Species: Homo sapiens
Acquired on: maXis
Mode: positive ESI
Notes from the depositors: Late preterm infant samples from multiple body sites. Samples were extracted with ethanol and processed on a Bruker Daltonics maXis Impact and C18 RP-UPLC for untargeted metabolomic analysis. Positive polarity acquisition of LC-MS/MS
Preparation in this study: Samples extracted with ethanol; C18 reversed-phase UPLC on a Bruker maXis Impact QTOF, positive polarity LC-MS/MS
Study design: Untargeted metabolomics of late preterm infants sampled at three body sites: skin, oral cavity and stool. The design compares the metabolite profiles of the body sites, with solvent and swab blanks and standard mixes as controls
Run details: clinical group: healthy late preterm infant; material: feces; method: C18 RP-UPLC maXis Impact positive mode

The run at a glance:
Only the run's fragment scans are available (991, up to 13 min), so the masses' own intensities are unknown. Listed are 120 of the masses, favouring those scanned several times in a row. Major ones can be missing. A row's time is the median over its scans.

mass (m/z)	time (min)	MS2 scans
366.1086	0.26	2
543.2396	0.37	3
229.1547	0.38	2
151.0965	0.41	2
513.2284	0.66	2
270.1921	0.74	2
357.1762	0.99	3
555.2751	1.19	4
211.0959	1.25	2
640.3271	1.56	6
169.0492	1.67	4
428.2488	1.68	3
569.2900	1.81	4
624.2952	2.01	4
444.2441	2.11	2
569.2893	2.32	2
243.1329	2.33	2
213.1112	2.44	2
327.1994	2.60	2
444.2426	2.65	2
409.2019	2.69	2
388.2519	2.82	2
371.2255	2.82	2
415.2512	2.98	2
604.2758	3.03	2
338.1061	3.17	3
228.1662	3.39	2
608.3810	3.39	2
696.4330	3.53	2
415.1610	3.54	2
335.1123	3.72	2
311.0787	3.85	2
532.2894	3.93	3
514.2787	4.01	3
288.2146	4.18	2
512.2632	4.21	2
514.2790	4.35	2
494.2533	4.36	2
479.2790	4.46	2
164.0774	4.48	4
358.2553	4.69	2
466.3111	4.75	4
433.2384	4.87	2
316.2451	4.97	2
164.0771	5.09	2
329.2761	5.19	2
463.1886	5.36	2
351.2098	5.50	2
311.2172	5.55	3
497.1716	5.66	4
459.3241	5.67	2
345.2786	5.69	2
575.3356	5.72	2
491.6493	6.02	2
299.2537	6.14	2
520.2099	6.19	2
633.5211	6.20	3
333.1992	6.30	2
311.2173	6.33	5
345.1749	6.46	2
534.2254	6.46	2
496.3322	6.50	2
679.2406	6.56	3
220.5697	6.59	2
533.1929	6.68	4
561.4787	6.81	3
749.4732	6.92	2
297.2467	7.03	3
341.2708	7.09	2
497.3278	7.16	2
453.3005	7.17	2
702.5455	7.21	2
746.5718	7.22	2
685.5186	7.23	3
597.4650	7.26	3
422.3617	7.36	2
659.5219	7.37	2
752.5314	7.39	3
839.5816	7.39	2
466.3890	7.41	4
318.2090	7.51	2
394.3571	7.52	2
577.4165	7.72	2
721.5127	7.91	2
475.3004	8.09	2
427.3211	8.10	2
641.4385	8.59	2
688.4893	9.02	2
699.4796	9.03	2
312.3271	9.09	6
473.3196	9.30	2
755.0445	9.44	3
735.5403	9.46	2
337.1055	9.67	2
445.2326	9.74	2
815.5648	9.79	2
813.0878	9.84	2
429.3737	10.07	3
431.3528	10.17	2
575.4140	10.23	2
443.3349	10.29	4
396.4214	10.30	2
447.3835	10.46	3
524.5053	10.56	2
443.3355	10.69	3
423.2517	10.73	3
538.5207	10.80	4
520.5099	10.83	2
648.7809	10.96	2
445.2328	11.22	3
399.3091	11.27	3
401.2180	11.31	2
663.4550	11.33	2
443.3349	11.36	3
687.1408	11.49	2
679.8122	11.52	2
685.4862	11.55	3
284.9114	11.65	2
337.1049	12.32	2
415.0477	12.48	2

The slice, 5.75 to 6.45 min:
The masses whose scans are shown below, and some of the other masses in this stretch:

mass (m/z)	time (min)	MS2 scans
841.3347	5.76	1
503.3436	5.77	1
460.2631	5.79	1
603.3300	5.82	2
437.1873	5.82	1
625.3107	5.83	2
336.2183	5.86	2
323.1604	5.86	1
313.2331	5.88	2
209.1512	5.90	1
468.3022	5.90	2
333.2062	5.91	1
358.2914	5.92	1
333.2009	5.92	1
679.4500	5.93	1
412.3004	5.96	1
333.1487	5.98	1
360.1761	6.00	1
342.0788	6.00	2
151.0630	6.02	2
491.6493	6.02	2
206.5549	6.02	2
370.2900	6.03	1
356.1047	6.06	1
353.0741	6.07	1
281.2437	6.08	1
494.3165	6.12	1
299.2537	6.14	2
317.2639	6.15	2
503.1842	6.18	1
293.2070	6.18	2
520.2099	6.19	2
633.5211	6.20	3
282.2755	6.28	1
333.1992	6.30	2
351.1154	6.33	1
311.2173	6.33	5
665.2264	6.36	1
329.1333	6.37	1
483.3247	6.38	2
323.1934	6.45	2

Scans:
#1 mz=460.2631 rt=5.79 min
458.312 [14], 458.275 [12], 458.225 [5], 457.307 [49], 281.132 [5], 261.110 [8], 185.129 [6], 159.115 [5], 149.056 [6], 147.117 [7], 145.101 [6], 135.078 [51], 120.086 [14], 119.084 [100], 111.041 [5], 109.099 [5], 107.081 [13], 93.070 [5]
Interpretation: Tentative composition C26H38NO6+. A better scan would help confirm this.

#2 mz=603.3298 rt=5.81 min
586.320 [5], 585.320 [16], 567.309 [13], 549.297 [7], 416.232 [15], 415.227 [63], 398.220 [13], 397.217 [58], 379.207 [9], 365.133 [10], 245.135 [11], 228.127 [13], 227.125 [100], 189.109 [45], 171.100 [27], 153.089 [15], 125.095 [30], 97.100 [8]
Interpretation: Tentative composition C30H51O12+. Another ion of the same compound would help confirm this.
Assigned peaks: m/z 97.100 C7H13+; m/z 125.095 C8H13O+; m/z 153.089 C9H13O2+; m/z 171.100 C9H15O3+; m/z 227.125 C12H19O4+; m/z 245.135 C12H21O5+; m/z 379.207 C21H31O6+; m/z 397.217 C21H33O7+; m/z 567.309 C30H47O10+; m/z 585.320 C30H49O11+

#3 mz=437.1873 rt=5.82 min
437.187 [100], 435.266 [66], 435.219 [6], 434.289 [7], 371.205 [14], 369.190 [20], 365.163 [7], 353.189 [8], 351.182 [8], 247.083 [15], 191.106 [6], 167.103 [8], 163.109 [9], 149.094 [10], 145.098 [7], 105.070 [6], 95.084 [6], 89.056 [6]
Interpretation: Tentative composition C24H30NaO6+. A better scan would help confirm this.

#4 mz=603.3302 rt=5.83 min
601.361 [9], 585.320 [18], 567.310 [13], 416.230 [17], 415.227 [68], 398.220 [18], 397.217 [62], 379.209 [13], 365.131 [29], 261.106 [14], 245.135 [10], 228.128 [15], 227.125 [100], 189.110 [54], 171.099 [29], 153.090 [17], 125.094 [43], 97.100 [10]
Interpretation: Tentative composition C30H51O12+. Another ion of the same compound would help confirm this.
Assigned peaks: m/z 97.100 C7H13+; m/z 125.094 C8H13O+; m/z 153.090 C9H13O2+; m/z 171.099 C9H15O3+; m/z 189.110 C9H17O4+; m/z 227.125 C12H19O4+; m/z 245.135 C12H21O5+; m/z 379.209 C21H31O6+; m/z 397.217 C21H33O7+; m/z 415.227 C21H35O8+; m/z 567.310 C30H47O10+; m/z 585.320 C30H49O11+

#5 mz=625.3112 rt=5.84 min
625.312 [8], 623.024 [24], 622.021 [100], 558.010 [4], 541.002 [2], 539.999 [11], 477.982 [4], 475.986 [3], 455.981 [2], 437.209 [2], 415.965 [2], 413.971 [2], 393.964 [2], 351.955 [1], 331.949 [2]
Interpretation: Tentative composition C30H50NaO12+. A better scan would help confirm this. Some main peaks are unassigned, so the spectrum may be mixed.

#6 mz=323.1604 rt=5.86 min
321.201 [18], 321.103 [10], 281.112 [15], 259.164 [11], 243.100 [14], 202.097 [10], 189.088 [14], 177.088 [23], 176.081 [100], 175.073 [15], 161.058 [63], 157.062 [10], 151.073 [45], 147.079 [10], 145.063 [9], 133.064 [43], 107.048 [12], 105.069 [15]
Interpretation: Tentative composition C21H23O3+. A better scan would help confirm this.
Assigned peaks: m/z 105.069 C8H9+; m/z 107.048 C7H7O+; m/z 133.064 C9H9O+; m/z 145.063 C10H9O+; m/z 147.079 C10H11O+; m/z 151.073 C9H11O2+; m/z 161.058 C10H9O2+; m/z 175.073 C11H11O2+; m/z 189.088 C12H13O2+; m/z 243.100 C15H15O3+

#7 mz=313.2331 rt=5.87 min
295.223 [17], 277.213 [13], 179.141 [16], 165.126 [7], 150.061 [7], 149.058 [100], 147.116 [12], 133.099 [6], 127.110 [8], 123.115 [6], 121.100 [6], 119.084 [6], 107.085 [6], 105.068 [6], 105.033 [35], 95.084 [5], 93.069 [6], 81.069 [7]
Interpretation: C18H33O4+; most likely C18H32O4 as [M+H]+. No structure assigned.
Assigned peaks: m/z 81.069 C6H9+; m/z 93.069 C7H9+; m/z 95.084 C7H11+; m/z 105.033 C7H5O+; m/z 105.068 C8H9+; m/z 107.085 C8H11+; m/z 119.084 C9H11+; m/z 121.100 C9H13+; m/z 123.115 C9H15+; m/z 127.110 C8H15O+; m/z 133.099 C10H13+; m/z 147.116 C11H15+; m/z 149.058 C9H9O2+; m/z 165.126 C11H17O+; m/z 179.141 C12H19O+; m/z 277.213 C18H29O2+; m/z 295.223 C18H31O3+

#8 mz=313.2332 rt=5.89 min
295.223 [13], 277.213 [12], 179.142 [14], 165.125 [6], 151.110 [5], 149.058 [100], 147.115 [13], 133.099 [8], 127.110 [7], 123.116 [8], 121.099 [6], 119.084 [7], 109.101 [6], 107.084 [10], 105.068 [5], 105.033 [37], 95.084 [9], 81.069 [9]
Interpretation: Tentative composition C18H33O4+. A better scan would help confirm this.
Assigned peaks: m/z 81.069 C6H9+; m/z 95.084 C7H11+; m/z 105.033 C7H5O+; m/z 105.068 C8H9+; m/z 107.084 C8H11+; m/z 109.101 C8H13+; m/z 119.084 C9H11+; m/z 121.099 C9H13+; m/z 123.116 C9H15+; m/z 127.110 C8H15O+; m/z 133.099 C10H13+; m/z 147.115 C11H15+; m/z 149.058 C9H9O2+; m/z 151.110 C10H15O+; m/z 179.142 C12H19O+; m/z 277.213 C18H29O2+; m/z 295.223 C18H31O3+

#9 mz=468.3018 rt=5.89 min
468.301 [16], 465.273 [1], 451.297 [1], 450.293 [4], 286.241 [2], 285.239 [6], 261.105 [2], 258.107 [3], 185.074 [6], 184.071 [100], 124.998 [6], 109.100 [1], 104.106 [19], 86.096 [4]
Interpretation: Tentative composition C22H47NO7P+. A better scan would help confirm this.
Assigned peaks: m/z 86.096 C5H12N+; m/z 104.106 C5H14NO+; m/z 124.998 C2H6O4P+; m/z 184.071 C5H15NO4P+; m/z 285.239 C17H33O3+

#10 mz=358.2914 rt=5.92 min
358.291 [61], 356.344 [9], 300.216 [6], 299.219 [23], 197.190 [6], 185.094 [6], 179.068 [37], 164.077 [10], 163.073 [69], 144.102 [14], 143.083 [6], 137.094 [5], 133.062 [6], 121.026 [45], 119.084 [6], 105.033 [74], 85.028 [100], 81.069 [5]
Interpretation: Ion formula C20H40NO4+; adduct and structure open. Class: Fatty Acyls. A better scan would help confirm this.
Assigned peaks: m/z 81.069 C6H9+; m/z 85.028 C4H5O2+; m/z 105.033 C7H5O+; m/z 119.084 C9H11+; m/z 121.026 C7H5O2+; m/z 137.094 C9H13O+; m/z 144.102 C7H14NO2+; m/z 163.073 C10H11O2+; m/z 197.190 C13H25O+; m/z 299.219 C17H31O4+; m/z 300.216 C16H30NO4+; m/z 358.291 C20H40NO4+ precursor

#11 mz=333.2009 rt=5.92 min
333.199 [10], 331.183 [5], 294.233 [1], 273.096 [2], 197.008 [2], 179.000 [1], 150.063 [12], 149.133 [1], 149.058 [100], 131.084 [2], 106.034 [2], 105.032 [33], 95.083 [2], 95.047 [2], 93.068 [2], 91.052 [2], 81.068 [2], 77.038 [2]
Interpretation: Tentative composition C18H30NaO4+. Another ion of the same compound would help confirm this.

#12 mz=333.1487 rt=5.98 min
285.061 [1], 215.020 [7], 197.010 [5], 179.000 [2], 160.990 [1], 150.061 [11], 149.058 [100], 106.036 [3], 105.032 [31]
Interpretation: Tentative composition C18H22NO5+. What was isolated is the M+1 isotope of that ion.

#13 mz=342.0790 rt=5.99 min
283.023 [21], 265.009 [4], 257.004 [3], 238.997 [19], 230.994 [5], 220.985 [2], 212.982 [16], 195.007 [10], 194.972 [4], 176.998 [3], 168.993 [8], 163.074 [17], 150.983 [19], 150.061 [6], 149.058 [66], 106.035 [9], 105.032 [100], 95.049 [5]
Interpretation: Likely calcium adduct ion: CaC17H19N2OCl+.

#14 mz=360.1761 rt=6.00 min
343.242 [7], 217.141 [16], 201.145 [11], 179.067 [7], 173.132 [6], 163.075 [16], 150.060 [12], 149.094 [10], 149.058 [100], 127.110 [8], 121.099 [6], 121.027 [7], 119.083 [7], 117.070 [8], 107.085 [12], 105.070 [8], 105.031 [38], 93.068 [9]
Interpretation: Tentative composition C20H26NO5+. A better scan would help confirm this.
Assigned peaks: m/z 93.068 C7H9+; m/z 105.031 C7H5O+; m/z 105.070 C8H9+; m/z 107.085 C8H11+; m/z 117.070 C9H9+; m/z 121.027 C7H5O2+; m/z 149.058 C9H9O2+; m/z 163.075 C10H11O2+; m/z 173.132 C13H17+; m/z 217.141 C11H21O4+

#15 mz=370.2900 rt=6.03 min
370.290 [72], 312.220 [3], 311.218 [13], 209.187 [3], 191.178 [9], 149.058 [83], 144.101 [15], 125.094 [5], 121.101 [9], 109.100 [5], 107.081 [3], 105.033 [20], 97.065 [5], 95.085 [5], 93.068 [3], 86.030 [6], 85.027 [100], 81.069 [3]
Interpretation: A weak lead: CAR 14:1, C21H40NO4, [M]+. A better scan would help confirm this.
Assigned peaks: m/z 85.027 C4H5O2+; m/z 95.085 C7H11+; m/z 97.065 C6H9O+; m/z 105.033 C7H5O+; m/z 109.100 C8H13+; m/z 121.101 C9H13+; m/z 125.094 C8H13O+; m/z 144.101 C7H14NO2+; m/z 149.058 C9H9O2+; m/z 191.178 C14H23+; m/z 311.218 C18H31O4+

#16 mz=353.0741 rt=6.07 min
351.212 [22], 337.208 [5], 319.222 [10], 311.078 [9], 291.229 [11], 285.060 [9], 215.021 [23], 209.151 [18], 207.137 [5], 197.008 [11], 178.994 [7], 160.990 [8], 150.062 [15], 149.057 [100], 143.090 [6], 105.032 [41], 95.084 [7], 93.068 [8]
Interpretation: Tentative composition C18H18KO5+. A better scan would help confirm this. Some main peaks are unassigned, so the spectrum may be mixed.

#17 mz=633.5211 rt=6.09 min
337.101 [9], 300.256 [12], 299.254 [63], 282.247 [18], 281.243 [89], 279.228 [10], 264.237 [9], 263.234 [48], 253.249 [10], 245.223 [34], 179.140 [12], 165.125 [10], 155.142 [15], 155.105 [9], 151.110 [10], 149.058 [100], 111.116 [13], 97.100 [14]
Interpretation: Tentative composition C36H73O8+. A better scan would help confirm this. Some main peaks are unassigned, so the spectrum may be mixed.

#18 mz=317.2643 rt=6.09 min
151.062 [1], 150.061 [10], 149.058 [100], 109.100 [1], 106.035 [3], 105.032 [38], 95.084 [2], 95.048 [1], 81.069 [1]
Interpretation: Tentative composition C18H37O4+. A better scan would help confirm this. Some main peaks are unassigned, so the spectrum may be mixed.

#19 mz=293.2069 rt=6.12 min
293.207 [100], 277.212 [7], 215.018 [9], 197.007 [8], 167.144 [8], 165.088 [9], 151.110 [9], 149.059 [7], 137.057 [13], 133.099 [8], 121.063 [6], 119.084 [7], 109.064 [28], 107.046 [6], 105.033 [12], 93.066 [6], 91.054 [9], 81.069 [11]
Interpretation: Tentative composition C18H29O3+. A better scan would help confirm this.
Assigned peaks: m/z 81.069 C6H9+; m/z 91.054 C7H7+; m/z 105.033 C7H5O+; m/z 109.064 C7H9O+; m/z 119.084 C9H11+; m/z 121.063 C8H9O+; m/z 133.099 C10H13+; m/z 149.059 C9H9O2+; m/z 151.110 C10H15O+; m/z 167.144 C11H19O+

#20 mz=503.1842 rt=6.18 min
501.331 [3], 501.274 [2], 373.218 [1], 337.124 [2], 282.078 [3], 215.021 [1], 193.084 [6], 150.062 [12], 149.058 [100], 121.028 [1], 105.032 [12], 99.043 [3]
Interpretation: Tentative composition C26H31O10+. A better scan would help confirm this.
Assigned peaks: m/z 105.032 C7H5O+; m/z 149.058 C9H9O2+; m/z 193.084 C11H13O3+

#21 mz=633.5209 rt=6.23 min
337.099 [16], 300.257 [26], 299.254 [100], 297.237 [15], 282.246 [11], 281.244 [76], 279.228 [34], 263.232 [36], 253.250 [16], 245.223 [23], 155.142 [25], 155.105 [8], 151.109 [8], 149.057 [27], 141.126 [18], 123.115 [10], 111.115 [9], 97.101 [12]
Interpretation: Tentative composition C36H73O8+. A better scan would help confirm this.
Assigned peaks: m/z 97.101 C7H13+; m/z 111.115 C8H15+; m/z 123.115 C9H15+; m/z 141.126 C9H17O+; m/z 155.105 C9H15O2+; m/z 155.142 C10H19O+; m/z 245.223 C18H29+; m/z 253.250 C17H33O+; m/z 279.228 C18H31O2+; m/z 281.244 C18H33O2+; m/z 299.254 C18H35O3+

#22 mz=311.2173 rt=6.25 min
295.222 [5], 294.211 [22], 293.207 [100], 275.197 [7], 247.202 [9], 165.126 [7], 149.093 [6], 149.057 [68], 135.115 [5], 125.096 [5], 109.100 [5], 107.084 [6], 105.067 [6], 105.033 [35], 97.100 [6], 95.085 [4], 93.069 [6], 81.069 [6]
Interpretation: Tentative composition C18H31O4+. A better scan would help confirm this.
Assigned peaks: m/z 81.069 C6H9+; m/z 93.069 C7H9+; m/z 95.085 C7H11+; m/z 97.100 C7H13+; m/z 105.033 C7H5O+; m/z 107.084 C8H11+; m/z 109.100 C8H13+; m/z 125.096 C8H13O+; m/z 135.115 C10H15+; m/z 165.126 C11H17O+; m/z 247.202 C17H27O+; m/z 275.197 C18H27O2+; m/z 293.207 C18H29O3+

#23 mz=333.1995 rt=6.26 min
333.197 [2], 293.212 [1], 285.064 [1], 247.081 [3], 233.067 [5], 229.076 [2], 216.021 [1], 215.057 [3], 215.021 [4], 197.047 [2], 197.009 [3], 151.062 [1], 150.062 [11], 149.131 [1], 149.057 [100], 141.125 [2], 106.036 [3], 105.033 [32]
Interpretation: Tentative composition C18H30NaO4+. Another ion of the same compound would help confirm this.
Assigned peaks: m/z 149.057 C7H10NaO2+

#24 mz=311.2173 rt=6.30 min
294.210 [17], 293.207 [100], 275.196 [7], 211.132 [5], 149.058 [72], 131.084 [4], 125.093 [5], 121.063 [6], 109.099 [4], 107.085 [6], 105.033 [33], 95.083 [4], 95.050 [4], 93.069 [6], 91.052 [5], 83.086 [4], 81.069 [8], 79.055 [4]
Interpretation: Ion formula C18H31O4+; adduct and structure open. A better scan would help confirm this.
Assigned peaks: m/z 81.069 C6H9+; m/z 83.086 C6H11+; m/z 91.052 C7H7+; m/z 93.069 C7H9+; m/z 95.050 C6H7O+; m/z 105.033 C7H5O+; m/z 107.085 C8H11+; m/z 121.063 C8H9O+; m/z 131.084 C10H11+; m/z 149.058 C9H9O2+; m/z 211.132 C12H19O3+; m/z 293.207 C18H29O3+

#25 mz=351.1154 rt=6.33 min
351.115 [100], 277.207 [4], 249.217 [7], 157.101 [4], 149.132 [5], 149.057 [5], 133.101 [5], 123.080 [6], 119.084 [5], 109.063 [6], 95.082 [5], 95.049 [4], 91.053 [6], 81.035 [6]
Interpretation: Ion formula C19H20NaO5+; adduct and structure open. Class: Benzene and substituted derivatives. Another ion of the same compound would help confirm this.
Assigned peaks: m/z 81.035 C5H5O+; m/z 95.049 C6H7O+; m/z 123.080 C8H11O+; m/z 133.101 C10H13+; m/z 149.057 C7H10NaO2+; m/z 149.132 C11H17+; m/z 157.101 C12H13+; m/z 351.115 C19H20NaO5+ precursor

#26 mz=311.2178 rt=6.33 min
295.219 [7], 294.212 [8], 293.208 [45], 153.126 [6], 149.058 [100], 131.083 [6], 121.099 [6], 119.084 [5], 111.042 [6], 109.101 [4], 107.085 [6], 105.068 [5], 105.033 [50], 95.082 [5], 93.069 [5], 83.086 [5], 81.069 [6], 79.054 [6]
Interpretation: Tentative composition C18H31O4+. A better scan would help confirm this.
Assigned peaks: m/z 79.054 C6H7+; m/z 81.069 C6H9+; m/z 83.086 C6H11+; m/z 93.069 C7H9+; m/z 105.033 C7H5O+; m/z 107.085 C8H11+; m/z 109.101 C8H13+; m/z 111.042 C6H7O2+; m/z 119.084 C9H11+; m/z 121.099 C9H13+; m/z 149.058 C9H9O2+; m/z 153.126 C10H17O+; m/z 293.208 C18H29O3+

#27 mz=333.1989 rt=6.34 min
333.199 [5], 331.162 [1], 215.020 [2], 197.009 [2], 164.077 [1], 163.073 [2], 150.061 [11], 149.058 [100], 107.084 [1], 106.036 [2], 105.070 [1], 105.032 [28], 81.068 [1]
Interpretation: Tentative composition C18H30NaO4+. Another ion of the same compound would help confirm this.

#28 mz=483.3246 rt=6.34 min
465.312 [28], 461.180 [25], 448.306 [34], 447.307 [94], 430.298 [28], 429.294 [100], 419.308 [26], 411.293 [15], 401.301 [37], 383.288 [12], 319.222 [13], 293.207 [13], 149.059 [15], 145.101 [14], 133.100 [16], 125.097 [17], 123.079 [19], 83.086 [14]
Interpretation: Tentative composition C27H47O7+. A better scan would help confirm this.
Assigned peaks: m/z 83.086 C6H11+; m/z 123.079 C8H11O+; m/z 125.097 C8H13O+; m/z 133.100 C10H13+; m/z 145.101 C11H13+; m/z 149.059 C9H9O2+; m/z 319.222 C20H31O3+; m/z 401.301 C26H41O3+; m/z 411.293 C27H39O3+; m/z 429.294 C27H41O4+; m/z 447.307 C27H43O5+

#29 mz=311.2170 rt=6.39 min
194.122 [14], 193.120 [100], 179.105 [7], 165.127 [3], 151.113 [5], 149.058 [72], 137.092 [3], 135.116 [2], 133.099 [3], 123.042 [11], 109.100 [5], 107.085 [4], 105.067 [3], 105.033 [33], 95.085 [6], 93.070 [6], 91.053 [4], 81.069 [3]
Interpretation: Tentative composition C16H32NaO4+. Another ion of the same compound would help confirm this.
Assigned peaks: m/z 93.070 C7H9+; m/z 123.042 C5H8NaO2+; m/z 179.105 C9H16NaO2+; m/z 193.120 C10H18NaO2+

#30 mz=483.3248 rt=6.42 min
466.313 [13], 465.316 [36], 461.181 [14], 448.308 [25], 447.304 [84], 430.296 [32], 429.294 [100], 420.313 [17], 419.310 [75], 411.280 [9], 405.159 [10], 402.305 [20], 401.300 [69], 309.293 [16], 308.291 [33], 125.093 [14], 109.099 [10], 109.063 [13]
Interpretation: Tentative composition C27H47O7+. A better scan would help confirm this.

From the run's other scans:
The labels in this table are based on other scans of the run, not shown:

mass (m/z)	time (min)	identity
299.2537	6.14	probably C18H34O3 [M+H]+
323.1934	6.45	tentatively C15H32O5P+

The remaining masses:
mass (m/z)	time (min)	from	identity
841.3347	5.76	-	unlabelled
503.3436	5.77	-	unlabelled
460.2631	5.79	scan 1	tentatively C26H38NO6+
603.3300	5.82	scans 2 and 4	tentatively C30H51O12+
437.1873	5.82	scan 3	tentatively C24H30NaO6+
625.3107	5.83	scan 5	tentatively C30H50NaO12+ (the spectrum may be mixed)
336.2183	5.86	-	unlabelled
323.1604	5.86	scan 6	tentatively C21H23O3+
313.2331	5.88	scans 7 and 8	probably C18H32O4 [M+H]+
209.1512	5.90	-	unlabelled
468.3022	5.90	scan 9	tentatively C22H47NO7P+
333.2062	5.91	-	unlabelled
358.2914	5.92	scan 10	probably C20H40NO4+
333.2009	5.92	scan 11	tentatively C18H30NaO4+
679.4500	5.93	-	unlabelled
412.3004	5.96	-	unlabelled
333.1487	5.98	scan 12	perhaps an isotope peak of C18H22NO5+
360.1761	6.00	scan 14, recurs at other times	tentatively C20H26NO5+ (perhaps background, or a peak's tail)
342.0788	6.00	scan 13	probably a calcium adduct ion
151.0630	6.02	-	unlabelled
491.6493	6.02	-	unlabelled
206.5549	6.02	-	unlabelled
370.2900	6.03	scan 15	tentatively CAR 14:1, C21H40NO4 [M]+
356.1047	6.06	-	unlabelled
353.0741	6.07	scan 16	tentatively C18H18KO5+ (the spectrum may be mixed)
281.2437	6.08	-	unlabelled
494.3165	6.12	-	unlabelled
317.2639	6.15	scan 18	tentatively C18H37O4+ (the spectrum may be mixed)
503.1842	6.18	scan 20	tentatively C26H31O10+
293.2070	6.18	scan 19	tentatively C18H29O3+
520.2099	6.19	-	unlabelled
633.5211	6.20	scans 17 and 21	tentatively C36H73O8+ (the spectrum may be mixed)
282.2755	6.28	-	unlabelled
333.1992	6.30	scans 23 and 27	tentatively C18H30NaO4+
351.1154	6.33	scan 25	probably C19H20NaO5+
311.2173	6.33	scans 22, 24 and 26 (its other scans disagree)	tentatively C18H31O4+
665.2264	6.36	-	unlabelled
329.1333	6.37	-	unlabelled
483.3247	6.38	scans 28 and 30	tentatively C27H47O7+